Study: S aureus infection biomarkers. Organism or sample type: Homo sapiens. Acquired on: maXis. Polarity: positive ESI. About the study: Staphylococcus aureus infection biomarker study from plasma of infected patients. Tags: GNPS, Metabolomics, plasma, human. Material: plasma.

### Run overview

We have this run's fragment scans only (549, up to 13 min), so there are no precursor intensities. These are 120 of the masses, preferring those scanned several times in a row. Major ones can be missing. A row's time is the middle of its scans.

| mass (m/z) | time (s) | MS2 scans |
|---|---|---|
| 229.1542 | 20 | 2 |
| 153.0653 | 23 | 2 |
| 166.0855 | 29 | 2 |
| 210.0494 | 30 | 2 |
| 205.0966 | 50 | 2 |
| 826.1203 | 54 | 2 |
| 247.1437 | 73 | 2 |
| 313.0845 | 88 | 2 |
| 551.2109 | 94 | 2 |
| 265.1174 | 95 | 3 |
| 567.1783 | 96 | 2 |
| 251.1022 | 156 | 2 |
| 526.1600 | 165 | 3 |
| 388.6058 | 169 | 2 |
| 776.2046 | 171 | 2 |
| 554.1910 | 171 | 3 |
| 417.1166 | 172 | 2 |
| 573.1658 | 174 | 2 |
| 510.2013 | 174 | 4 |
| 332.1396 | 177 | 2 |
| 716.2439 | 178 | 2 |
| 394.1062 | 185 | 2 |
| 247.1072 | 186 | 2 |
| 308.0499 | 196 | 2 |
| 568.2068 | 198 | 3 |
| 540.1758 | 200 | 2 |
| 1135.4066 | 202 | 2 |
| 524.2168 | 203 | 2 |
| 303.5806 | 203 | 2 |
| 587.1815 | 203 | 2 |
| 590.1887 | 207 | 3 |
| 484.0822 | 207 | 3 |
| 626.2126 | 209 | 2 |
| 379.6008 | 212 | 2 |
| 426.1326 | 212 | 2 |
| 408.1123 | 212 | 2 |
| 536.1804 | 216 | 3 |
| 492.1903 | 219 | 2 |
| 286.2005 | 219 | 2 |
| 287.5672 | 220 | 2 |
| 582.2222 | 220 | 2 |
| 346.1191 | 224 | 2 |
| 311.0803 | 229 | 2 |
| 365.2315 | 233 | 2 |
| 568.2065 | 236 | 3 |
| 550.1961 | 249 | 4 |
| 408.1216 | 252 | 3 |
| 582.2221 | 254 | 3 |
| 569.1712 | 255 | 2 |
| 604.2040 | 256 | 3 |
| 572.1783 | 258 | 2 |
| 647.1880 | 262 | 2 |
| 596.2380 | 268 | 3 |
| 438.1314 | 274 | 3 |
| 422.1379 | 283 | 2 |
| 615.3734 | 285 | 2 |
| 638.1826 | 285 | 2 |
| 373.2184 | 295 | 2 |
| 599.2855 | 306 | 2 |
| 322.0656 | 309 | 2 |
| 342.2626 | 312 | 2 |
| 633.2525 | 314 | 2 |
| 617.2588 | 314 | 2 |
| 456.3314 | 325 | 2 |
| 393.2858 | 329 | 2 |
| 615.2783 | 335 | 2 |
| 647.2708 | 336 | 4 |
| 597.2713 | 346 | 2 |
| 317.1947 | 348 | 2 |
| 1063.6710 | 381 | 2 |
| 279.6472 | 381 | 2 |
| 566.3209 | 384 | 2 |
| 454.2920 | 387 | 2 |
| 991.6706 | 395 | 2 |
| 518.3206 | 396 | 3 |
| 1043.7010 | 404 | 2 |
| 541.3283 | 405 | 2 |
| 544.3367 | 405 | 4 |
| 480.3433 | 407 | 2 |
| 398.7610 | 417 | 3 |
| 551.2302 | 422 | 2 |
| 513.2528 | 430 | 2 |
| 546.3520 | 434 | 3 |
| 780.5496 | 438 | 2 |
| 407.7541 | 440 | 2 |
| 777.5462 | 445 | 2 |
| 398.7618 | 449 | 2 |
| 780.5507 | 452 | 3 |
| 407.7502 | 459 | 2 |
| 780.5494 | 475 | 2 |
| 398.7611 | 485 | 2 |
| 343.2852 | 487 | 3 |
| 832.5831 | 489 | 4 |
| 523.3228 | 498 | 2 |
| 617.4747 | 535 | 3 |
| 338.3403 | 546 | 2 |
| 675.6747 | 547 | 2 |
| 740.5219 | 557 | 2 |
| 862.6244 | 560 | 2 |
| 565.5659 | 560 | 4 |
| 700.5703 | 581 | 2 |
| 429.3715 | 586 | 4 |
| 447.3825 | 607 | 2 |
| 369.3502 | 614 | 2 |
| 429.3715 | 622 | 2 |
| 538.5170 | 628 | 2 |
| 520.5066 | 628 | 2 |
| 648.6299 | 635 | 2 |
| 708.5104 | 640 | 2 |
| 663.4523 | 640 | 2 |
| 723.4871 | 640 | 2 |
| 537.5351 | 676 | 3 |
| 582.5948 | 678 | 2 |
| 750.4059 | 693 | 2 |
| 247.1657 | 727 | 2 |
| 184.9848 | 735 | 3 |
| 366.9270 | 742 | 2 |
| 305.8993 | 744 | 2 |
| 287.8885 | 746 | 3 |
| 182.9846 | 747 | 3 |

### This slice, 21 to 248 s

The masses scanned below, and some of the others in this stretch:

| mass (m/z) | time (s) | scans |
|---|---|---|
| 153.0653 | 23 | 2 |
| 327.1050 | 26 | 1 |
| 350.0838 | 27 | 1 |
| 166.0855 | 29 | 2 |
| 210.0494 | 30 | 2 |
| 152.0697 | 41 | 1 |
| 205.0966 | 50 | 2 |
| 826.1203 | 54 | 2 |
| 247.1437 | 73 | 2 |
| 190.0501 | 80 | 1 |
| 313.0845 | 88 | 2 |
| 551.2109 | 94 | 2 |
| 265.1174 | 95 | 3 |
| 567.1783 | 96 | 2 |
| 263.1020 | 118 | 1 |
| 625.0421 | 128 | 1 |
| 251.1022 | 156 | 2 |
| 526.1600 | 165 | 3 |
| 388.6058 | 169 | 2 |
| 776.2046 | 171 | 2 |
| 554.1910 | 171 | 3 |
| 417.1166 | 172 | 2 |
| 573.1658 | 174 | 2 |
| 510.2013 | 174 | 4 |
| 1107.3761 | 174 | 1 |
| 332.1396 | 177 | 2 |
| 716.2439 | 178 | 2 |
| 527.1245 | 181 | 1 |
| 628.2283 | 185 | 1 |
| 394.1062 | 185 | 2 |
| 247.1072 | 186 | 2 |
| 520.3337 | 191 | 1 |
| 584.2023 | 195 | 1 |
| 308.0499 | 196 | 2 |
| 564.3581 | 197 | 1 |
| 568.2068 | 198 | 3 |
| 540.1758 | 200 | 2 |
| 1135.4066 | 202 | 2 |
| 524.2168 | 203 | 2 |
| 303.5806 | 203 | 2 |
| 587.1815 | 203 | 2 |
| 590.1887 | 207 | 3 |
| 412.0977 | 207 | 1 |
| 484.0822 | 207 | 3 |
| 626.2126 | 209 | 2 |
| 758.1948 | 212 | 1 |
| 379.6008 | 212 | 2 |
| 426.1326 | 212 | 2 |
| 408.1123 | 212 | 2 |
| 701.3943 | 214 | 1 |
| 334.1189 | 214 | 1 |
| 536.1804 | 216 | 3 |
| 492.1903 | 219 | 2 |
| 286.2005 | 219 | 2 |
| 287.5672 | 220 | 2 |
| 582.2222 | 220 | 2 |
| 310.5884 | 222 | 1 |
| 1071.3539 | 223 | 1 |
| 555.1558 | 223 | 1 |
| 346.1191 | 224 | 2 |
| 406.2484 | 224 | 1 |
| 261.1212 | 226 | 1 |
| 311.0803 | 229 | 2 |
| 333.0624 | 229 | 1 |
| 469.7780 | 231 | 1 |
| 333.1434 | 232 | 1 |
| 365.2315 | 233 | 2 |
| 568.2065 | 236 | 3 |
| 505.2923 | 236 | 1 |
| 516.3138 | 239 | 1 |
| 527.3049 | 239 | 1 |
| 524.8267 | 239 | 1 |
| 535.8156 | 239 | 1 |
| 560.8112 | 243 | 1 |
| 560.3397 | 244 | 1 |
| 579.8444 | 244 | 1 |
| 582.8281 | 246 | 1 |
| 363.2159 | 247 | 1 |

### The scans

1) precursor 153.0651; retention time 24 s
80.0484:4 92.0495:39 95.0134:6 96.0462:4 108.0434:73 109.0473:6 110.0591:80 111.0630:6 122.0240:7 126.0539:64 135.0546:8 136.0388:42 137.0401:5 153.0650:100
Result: N1-Methyl-2-pyridone-5-carboxamide, Cn1cc(C(N)=O)ccc1=O; C7H8N2O2, [M+H]+. No standard was run. (p = 0.92). Class: Pyridines and derivatives.
Possible structures for C7H8N2O2 [M+H]+ (probability):
  92% N1-Methyl-2-pyridone-5-carboxamide, Cn1cc(C(N)=O)ccc1=O
  8% other
Peak formulas, by exact mass:
  153.0650 C7H9N2O2+ precursor
  136.0388 C7H6NO2+ (loss of NH3)
  135.0546 C7H7N2O+ (loss of H2O)
  126.0539 C6H8NO2+ (loss of HCN)
  122.0240 C6H4NO2+ (loss of CH5N)
  110.0591 C6H8NO+ (loss of HNCO)
  108.0434 C6H6NO+ (loss of CH3NO)
  92.0495 C6H6N+ (loss of CH3NO2)
  80.0484 C5H6N+ (loss of C2H3NO2)

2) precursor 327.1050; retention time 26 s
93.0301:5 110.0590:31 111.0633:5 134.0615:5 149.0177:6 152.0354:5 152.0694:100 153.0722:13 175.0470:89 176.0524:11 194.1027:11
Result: Elutes with scan 1, and together they fit one molecule, C7H8N2O2, as [M+H]+ there and [2M+Na]+ here. [2M+Na]+ of C7H8N2O2, probably N1-Methyl-2-pyridone-5-carboxamide, Cn1cc(C(N)=O)ccc1=O. (p = 0.86). Class: Pyridines and derivatives. Another ion of the same compound would help confirm this.
Peak formulas, by exact mass:
  175.0470 C7H8N2NaO2+ (loss of C7H8N2O2)
  152.0694 C8H10NO2+ (loss of C6H6N3NaO2)
  110.0590 C6H8NO+

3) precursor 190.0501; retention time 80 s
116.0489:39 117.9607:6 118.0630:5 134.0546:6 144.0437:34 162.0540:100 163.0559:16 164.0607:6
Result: [M+H]+ of C10H7NO3, probably Kynurenic acid, O=C(O)c1cc(=O)c2ccccc2[nH]1. (p = 0.79). Class: Quinolines and derivatives.
Possible structures for C10H7NO3 [M+H]+ (probability):
  79% Kynurenic acid, O=C(O)c1cc(=O)c2ccccc2[nH]1
  5% 8-hydroxy-2-quinolinecarboxylic acid, O=C(O)c1ccc2cccc(O)c2n1
  16% other
Peak formulas, by exact mass:
  162.0540 C9H8NO2+ (loss of CO)
  144.0437 C9H6NO+ (loss of CH2O2)
  116.0489 C8H6N+ (loss of C2H2O3)

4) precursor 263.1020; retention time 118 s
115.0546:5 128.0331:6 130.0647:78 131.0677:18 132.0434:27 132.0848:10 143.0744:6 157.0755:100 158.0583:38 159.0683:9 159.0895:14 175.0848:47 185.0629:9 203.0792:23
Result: Small ions: 157.0755 C10H9N2+, 130.0647 C9H8N+, 128.0331 C5H6NO3+.

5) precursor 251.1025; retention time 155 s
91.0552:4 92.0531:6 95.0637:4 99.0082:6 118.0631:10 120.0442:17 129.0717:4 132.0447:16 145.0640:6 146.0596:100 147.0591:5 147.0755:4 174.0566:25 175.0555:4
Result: Ranked ion formulas (unconfirmed): C12H15N2O4+, score 0.33. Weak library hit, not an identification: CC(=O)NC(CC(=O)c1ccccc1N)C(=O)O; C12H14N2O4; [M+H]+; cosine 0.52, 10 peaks.

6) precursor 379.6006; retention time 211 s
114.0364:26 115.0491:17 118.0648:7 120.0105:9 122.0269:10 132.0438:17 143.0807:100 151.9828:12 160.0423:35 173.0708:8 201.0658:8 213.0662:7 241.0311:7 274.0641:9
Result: Small ions: 143.0807 C6H11N2O2+, 118.0648 C8H8N+, 115.0491 C4H7N2O2+.

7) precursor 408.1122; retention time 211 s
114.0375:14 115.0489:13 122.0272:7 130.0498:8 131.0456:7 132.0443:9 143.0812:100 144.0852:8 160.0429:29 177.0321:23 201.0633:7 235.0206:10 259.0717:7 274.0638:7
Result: Small ions: 143.0812 C6H11N2O2+, 130.0498 C5H8NO3+.

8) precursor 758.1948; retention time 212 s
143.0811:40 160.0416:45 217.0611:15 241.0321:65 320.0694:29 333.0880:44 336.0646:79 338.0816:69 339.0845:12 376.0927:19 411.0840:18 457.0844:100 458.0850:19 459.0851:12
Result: Best ion formula, uncertain: C29H40N7O11S3+. (p = 0.55).
Peak formulas, by exact mass:
  241.0321 C7H9N6S2+
  217.0611 C6H11N5O2S+•
  160.0416 C6H10NO2S+
  143.0811 C6H11N2O2+

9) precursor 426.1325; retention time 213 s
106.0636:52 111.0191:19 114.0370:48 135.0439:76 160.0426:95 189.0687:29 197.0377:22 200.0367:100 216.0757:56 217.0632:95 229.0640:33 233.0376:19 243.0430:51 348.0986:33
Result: Likely formula C18H23N3O7S ([M+H]+, ion C18H24N3O7S+). (p = 0.88). Class: Carboxylic acids and derivatives.
Peak formulas, by exact mass:
  348.0986 C16H18N3O4S+ (loss of C2H6O3)
  233.0376 C11H9N2O2S+ (loss of C7H15NO5)
  216.0757 C11H10N3O2+
  200.0367 C8H10NO3S+
  160.0426 C6H10NO2S+
  135.0439 C8H7O2+
  114.0370 C5H8NS+
  111.0191 C4H3N2O2+

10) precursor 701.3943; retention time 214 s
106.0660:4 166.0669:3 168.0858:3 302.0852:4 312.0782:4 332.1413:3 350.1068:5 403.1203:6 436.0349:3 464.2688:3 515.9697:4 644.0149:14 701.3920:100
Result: Best ion formula, uncertain: C30H62NaO16+. Another ion of the same compound would help confirm this.

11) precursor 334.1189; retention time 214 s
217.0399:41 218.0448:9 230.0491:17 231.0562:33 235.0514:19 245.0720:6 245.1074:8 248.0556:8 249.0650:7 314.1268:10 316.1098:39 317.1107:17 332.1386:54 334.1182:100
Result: Likely formula C16H16FN3O4 ([M+H]+, ion C16H17FN3O4+).

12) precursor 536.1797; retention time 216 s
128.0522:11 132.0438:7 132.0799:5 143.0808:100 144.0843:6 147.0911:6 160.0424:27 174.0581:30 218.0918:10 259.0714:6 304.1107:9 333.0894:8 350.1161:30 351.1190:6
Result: Tentatively CCN1CCN(C(=O)NC(C(=O)NC(C(=O)O)C2NC(C(=O)O)C(C)(C)S2)c2ccccc2)C(=O)C1=O or a related isomer (C23H29N5O8S, [M+H]+). (p = 0.69). Class: Carboxylic acids and derivatives.
Peak formulas, by exact mass:
  350.1161 C16H20N3O4S+ (loss of C7H10N2O4)
  333.0894 C16H17N2O4S+
  304.1107 C15H18N3O2S+
  218.0918 C11H12N3O2+
  174.0581 C7H12NO2S+
  160.0424 C6H10NO2S+
  147.0911 C9H11N2+
  143.0808 C6H11N2O2+
  132.0799 C9H10N+
  132.0438 C8H6NO+
  128.0522 C6H10NS+

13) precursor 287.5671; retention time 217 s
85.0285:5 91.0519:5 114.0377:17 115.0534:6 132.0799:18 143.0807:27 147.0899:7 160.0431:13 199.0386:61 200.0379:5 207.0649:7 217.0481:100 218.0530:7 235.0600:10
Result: No confident match or formula.

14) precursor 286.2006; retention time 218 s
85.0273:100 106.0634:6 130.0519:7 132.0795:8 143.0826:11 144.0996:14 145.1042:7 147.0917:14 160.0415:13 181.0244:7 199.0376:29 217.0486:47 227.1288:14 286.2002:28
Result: Composition C15H28NO4+; not identified further.

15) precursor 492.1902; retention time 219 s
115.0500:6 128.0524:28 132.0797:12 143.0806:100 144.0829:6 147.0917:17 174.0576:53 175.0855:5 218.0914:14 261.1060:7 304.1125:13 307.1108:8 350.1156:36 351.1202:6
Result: [M+H]+ of C22H29N5O6S, probably CCN1CCN(C(=O)NC(C(=O)NCC2NC(C(=O)O)C(C)(C)S2)c2ccccc2)C(=O)C1=O. (p = 0.75). Class: Carboxylic acids and derivatives.
Possible structures for C22H29N5O6S [M+H]+ (probability):
  75% CCN1CCN(C(=O)NC(C(=O)NCC2NC(C(=O)O)C(C)(C)S2)c2ccccc2)C(=O)C1=O
  25% other
Peak formulas, by exact mass:
  350.1156 C16H20N3O4S+ (loss of C6H10N2O2)
  307.1108 C15H19N2O3S+ (loss of C7H11N3O3)
  304.1125 C17H20O3S+•
  218.0914 C11H12N3O2+
  175.0855 C10H11N2O+
  174.0576 C7H12NO2S+
  147.0917 C9H11N2+
  143.0806 C6H11N2O2+
  132.0797 C9H10N+
  128.0524 C6H10NS+
  115.0500 C4H7N2O2+

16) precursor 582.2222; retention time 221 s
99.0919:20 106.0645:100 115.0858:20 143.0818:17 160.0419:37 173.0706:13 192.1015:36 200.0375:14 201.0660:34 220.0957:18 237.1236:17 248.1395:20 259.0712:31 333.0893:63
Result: Likely formula C25H35N5O9S ([M+H]+, ion C25H36N5O9S+). (p = 0.75).
Possible structures for C25H35N5O9S [M+H]+ (probability):
  15% CCOC(=O)C(NC(=O)C(NC(=O)NCCN(CC)C(=O)C(=O)O)c1ccccc1)C1NC(C(=O)O)C(C)(C)S1 (in silico)
  85% other
Peak formulas, by exact mass:
  333.0893 C16H17N2O4S+
  220.0957 C12H14NO3+
  201.0660 C11H9N2O2+
  200.0375 C8H10NO3S+
  192.1015 C11H14NO2+
  173.0706 C10H9N2O+
  160.0419 C6H10NO2S+
  143.0818 C6H11N2O2+
  115.0858 C5H11N2O+
  106.0645 C7H8N+
  99.0919 C5H11N2+

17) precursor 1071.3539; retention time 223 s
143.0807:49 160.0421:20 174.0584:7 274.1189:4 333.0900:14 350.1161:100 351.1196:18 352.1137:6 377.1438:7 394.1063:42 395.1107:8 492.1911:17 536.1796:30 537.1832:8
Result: Best ion formula, uncertain: C46H59N10O16S2+. (p = 0.87).
Peak formulas, by exact mass:
  174.0584 C7H12NO2S+
  160.0421 C6H10NO2S+
  143.0807 C6H11N2O2+

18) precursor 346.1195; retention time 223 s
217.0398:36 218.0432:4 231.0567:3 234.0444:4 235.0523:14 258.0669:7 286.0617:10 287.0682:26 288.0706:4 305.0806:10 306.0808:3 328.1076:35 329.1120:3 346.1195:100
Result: [M+H]+ of C17H16FN3O4, probably 3-oxociprofloxacin, O=C1CN(c2cc3c(cc2F)c(=O)c(C(=O)O)cn3C2CC2)CCN1. (p = 0.70). Class: Quinolines and derivatives.
Possible structures for C17H16FN3O4 [M+H]+ (probability):
  70% 3-oxociprofloxacin, O=C1CN(c2cc3c(cc2F)c(=O)c(C(=O)O)cn3C2CC2)CCN1
  30% other
Peak formulas, by exact mass:
  346.1195 C17H17FN3O4+ precursor
  328.1076 C17H15FN3O3+ (loss of H2O)
  305.0806 C14H12FN3O4+•
  287.0682 C14H10FN3O3+•
  286.0617 C14H9FN3O3+ (loss of C3H8O)
  258.0669 C13H9FN3O2+ (loss of C4H8O2)
  217.0398 C11H6FN2O2+ (loss of C6H11NO2)

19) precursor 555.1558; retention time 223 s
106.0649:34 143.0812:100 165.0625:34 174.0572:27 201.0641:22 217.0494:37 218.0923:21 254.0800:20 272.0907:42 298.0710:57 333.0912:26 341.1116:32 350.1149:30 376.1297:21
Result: Small ions: 143.0812 C6H11N2O2+, 106.0649 C7H8N+.

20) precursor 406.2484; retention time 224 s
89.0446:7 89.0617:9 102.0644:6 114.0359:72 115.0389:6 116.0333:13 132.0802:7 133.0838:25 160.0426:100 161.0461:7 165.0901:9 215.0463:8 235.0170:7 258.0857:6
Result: Small ions: 132.0802 C9H10N+, 116.0333 C4H6NO3+.

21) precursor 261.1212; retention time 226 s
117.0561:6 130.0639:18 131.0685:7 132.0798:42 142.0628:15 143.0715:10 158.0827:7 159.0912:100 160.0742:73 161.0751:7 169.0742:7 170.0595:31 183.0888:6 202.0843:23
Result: Tentatively methyl (2S)-2-acetamido-3-(1H-indol-3-yl)propanoate, COC(=O)C(Cc1c[nH]c2ccccc12)NC(C)=O (C14H16N2O3, [M+H]+). (p = 0.50).
Possible structures for C14H16N2O3 [M+H]+ (probability):
  50% methyl (2S)-2-acetamido-3-(1H-indol-3-yl)propanoate, COC(=O)C(Cc1c[nH]c2ccccc12)NC(C)=O
  3% N-acetyl-N-[2-(5-hydroxy-1H-indol-3-yl)ethyl]acetamide, CC(=O)N(CCc1c[nH]c2ccc(O)cc12)C(C)=O
  47% other
Peak formulas, by exact mass:
  170.0595 C11H8NO+ (loss of C3H9NO2)
  160.0742 C10H10NO+ (loss of C4H7NO2)
  159.0912 C10H11N2+ (loss of C4H6O3)
  132.0798 C9H10N+ (loss of C5H7NO3)
  130.0639 C9H8N+ (loss of C5H9NO3)

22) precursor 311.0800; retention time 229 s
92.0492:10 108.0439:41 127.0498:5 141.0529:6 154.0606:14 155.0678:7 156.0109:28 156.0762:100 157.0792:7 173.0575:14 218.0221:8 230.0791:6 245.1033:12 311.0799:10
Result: [M+H]+ of C12H14N4O4S, probably Sulfadimethoxine, COc1cc(NS(=O)(=O)c2ccc(N)cc2)nc(OC)n1. (p = 0.79). Class: Benzene and substituted derivatives.
Possible structures for C12H14N4O4S [M+H]+ (probability):
  79% Sulfadimethoxine, COc1cc(NS(=O)(=O)c2ccc(N)cc2)nc(OC)n1
  9% sulphamoprine, COc1cc(OC)nc(NS(=O)(=O)c2ccc(N)cc2)n1
  5% Sulfadoxine, COc1ncnc(NS(=O)(=O)c2ccc(N)cc2)c1OC
  7% other
Peak formulas, by exact mass:
  311.0799 C12H15N4O4S+ precursor
  245.1033 C12H13N4O2+ (loss of H2O2S)
  218.0221 C6H8N3O4S+ (loss of C6H7N)
  173.0575 C9H7N3O+•
  156.0762 C6H10N3O2+ (loss of C6H5NO2S)
  156.0109 C6H6NO2S+ (loss of C6H9N3O2)
  154.0606 C6H8N3O2+ (loss of C6H7NO2S)
  127.0498 C5H7N2O2+ (loss of C7H8N2O2S)
  108.0439 C6H6NO+
  92.0492 C6H6N+

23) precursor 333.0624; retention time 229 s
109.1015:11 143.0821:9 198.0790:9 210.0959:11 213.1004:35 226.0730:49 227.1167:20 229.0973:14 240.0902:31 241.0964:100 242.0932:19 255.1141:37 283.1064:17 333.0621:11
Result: Elutes with scan 22, and the two masses fit one molecule, C12H14N4O4S, as [M+H]+ there and [M+Na]+ here. That would make the ion C12H14N4NaO4S+.

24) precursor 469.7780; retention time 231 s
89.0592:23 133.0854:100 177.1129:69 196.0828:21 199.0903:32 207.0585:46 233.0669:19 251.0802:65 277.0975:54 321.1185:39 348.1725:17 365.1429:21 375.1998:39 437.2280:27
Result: Small ions: 133.0854 C6H13O3+, 89.0592 C4H9O2+.

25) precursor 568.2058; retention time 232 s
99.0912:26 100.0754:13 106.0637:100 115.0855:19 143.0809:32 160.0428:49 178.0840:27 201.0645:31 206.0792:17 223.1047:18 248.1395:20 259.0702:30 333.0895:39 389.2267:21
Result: Best ion formula, uncertain: C24H34N5O9S+. (p = 0.55).
Peak formulas, by exact mass:
  333.0895 C16H17N2O4S+
  206.0792 C9H10N4O2+•
  178.0840 C8H10N4O+•
  160.0428 C6H10NO2S+
  143.0809 C6H11N2O2+
  115.0855 C5H11N2O+
  100.0754 C5H10NO+
  99.0912 C5H11N2+

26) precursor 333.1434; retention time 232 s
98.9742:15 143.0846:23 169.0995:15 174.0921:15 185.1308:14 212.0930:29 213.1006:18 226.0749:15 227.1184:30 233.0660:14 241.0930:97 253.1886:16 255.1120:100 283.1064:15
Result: Best ion formula, uncertain: C17H21N2O5+. (p = 0.52).
Possible structures for C17H20N2O5 [M+H]+ (probability):
  23% COC(=O)C1C(c2ccc(OC)cc2)c2c([nH][nH]c2=O)CC1(C)O
  9% COC(=O)C1C(c2cccc(OC)c2)c2c([nH][nH]c2=O)CC1(C)O
  4% COC(=O)C=C(Nc1cccc2c1CNC(=O)C2(C)C)C(=O)OC
  3% COC(=O)C=C(Nc1cccc2c1NC(=O)CC2(C)C)C(=O)OC
  61% other
Peak formulas, by exact mass:
  283.1064 C16H15N2O3+
  255.1120 C15H15N2O2+ (loss of C2H6O3)
  241.0930 C11H15NO5+•
  213.1006 C13H13N2O+ (loss of C4H8O4)
  212.0930 C13H12N2O+•
  185.1308 C14H17+ (loss of C3H4N2O5)
  143.0846 C11H11+ (loss of C6H10N2O5)

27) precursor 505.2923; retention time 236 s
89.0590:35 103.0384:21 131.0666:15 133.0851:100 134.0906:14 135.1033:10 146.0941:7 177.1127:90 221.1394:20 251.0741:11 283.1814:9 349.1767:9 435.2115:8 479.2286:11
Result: Small ions: 103.0384 C4H7O3+, 89.0590 C4H9O2+.

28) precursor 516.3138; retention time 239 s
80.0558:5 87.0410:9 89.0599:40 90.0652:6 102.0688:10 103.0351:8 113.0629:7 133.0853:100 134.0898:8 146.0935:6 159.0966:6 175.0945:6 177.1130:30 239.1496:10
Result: Small ions: 133.0853 C6H13O3+, 89.0599 C4H9O2+.

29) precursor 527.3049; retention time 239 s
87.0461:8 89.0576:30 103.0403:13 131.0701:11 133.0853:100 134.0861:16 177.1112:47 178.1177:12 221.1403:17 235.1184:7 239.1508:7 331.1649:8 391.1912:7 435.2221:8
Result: Small ions: 133.0853 C6H13O3+, 131.0701 C6H11O3+.

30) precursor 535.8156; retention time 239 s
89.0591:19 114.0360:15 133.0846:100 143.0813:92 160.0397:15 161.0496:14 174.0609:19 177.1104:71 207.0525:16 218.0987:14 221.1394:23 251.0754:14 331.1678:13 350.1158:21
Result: Small ions: 143.0813 C6H11N2O2+, 89.0591 C4H9O2+.

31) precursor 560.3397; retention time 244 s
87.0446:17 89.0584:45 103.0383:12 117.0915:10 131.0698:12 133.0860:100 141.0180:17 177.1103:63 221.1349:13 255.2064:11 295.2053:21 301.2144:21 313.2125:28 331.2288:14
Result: Small ions: 141.0180 C6H5O4+, 133.0860 C6H13O3+, 131.0698 C6H11O3+, 103.0383 C4H7O3+.

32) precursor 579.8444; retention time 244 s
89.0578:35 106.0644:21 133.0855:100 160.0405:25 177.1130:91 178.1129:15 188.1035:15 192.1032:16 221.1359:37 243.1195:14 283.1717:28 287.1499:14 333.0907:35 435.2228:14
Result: Small ions: 133.0855 C6H13O3+, 106.0644 C7H8N+.

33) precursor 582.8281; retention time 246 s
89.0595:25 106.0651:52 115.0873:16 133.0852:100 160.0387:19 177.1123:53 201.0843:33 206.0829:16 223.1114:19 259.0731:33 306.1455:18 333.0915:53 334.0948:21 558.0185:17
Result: Small ions: 133.0852 C6H13O3+, 106.0651 C7H8N+, 89.0595 C4H9O2+.

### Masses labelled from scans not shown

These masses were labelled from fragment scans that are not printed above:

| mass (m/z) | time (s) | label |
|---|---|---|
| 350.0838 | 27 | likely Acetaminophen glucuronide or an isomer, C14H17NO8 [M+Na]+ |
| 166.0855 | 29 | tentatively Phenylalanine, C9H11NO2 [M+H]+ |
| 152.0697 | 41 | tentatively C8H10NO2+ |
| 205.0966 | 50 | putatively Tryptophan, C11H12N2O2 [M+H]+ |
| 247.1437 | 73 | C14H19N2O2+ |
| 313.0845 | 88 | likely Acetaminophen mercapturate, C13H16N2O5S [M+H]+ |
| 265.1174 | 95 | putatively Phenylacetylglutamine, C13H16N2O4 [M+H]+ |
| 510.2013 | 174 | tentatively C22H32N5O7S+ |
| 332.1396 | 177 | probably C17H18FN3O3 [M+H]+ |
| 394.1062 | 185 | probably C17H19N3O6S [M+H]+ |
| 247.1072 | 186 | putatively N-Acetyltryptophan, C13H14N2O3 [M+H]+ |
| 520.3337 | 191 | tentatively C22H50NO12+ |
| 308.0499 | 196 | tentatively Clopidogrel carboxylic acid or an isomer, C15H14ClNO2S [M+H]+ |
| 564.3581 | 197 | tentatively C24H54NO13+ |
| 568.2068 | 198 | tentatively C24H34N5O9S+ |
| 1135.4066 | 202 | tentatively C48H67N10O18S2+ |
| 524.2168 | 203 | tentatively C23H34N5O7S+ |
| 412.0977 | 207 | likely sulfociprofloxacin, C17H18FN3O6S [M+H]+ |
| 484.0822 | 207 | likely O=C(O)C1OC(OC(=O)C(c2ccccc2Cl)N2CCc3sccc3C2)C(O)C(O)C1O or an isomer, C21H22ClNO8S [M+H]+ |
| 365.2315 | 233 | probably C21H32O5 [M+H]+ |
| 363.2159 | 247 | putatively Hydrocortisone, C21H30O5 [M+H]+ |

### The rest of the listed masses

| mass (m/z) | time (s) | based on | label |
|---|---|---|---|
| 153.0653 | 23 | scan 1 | N1-Methyl-2-pyridone-5-carboxamide, C7H8N2O2 [M+H]+ |
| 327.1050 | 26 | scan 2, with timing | probably [2M+Na]+ of the molecule that gives 153.0653 (N1-Methyl-2-pyridone-5-carboxamide) |
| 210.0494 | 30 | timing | probably [M+2Na-H]+ of the molecule that gives 166.0855 (tentatively Phenylalanine) |
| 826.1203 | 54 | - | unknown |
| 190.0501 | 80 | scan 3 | likely Kynurenic acid, C10H7NO3 [M+H]+ |
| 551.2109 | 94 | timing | probably [2M+Na]+ of the molecule that gives 265.1174 (putatively Phenylacetylglutamine) |
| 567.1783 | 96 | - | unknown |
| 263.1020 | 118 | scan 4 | unknown |
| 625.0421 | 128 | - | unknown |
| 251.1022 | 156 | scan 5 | unknown |
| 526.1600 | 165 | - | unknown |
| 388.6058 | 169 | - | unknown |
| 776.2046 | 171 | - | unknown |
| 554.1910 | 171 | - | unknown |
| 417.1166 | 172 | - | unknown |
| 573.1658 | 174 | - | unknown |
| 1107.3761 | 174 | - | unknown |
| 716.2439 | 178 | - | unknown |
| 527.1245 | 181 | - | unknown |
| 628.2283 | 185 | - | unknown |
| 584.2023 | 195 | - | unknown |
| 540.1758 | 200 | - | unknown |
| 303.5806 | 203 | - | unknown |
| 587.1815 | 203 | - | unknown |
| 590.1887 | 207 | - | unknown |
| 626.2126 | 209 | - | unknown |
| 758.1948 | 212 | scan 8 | tentatively C29H40N7O11S3+ |
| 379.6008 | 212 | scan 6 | unknown |
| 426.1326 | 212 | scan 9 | probably C18H23N3O7S [M+H]+ |
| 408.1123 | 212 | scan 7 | unknown |
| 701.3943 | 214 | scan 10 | tentatively C30H62NaO16+ |
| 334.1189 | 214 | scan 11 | probably C16H16FN3O4 [M+H]+ |
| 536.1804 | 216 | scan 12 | tentatively CCN1CCN(C(=O)NC(C(=O)NC(C(=O)O)C2NC(C(=O)O)C(C)(C)S2)c2ccccc2)C(=O)C1=O or an isomer, C23H29N5O8S [M+H]+ |
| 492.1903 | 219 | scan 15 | likely CCN1CCN(C(=O)NC(C(=O)NCC2NC(C(=O)O)C(C)(C)S2)c2ccccc2)C(=O)C1=O, C22H29N5O6S [M+H]+ |
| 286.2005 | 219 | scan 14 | probably C15H28NO4+ |
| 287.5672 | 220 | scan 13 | unknown |
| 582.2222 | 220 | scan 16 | probably C25H35N5O9S [M+H]+ |
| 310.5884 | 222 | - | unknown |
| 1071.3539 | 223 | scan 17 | tentatively C46H59N10O16S2+ |
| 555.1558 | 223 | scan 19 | unknown |
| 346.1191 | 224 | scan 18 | likely 3-oxociprofloxacin, C17H16FN3O4 [M+H]+ |
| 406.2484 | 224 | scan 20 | unknown |
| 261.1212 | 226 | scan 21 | tentatively methyl (2S)-2-acetamido-3-(1H-indol-3-yl)propanoate, C14H16N2O3 [M+H]+ |
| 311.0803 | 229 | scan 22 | likely Sulfadimethoxine, C12H14N4O4S [M+H]+, often an added standard |
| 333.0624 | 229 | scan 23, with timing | probably [M+Na]+ of the molecule that gives 311.0803 (likely Sulfadimethoxine), often an added standard |
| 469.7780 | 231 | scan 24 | unknown |
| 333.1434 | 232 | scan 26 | tentatively C17H21N2O5+ |
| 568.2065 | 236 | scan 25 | tentatively C24H34N5O9S+ |
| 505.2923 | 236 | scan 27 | unknown |
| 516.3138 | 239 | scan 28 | unknown |
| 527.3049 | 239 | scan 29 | unknown |
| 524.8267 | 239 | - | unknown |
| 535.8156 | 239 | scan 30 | unknown |
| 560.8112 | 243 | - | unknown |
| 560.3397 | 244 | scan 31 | unknown |
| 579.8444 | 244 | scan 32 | unknown |
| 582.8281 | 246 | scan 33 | unknown |

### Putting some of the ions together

- At 23 s, 2 masses probably come from one molecule, N1-Methyl-2-pyridone-5-carboxamide (C7H8N2O2): 153.0653 [M+H]+ and 327.1050 [2M+Na]+.
- At 29 s, 2 masses probably come from one molecule, tentatively Phenylalanine (C9H11NO2): 166.0855 [M+H]+ and 210.0494 [M+2Na-H]+.
- At 95 s, 2 masses probably come from one molecule, putatively Phenylacetylglutamine (C13H16N2O4): 265.1174 [M+H]+ and 551.2109 [2M+Na]+.
- At 229 s, 2 masses probably come from one molecule, likely Sulfadimethoxine (C12H14N4O4S), often an added standard: 311.0803 [M+H]+ and 333.0624 [M+Na]+.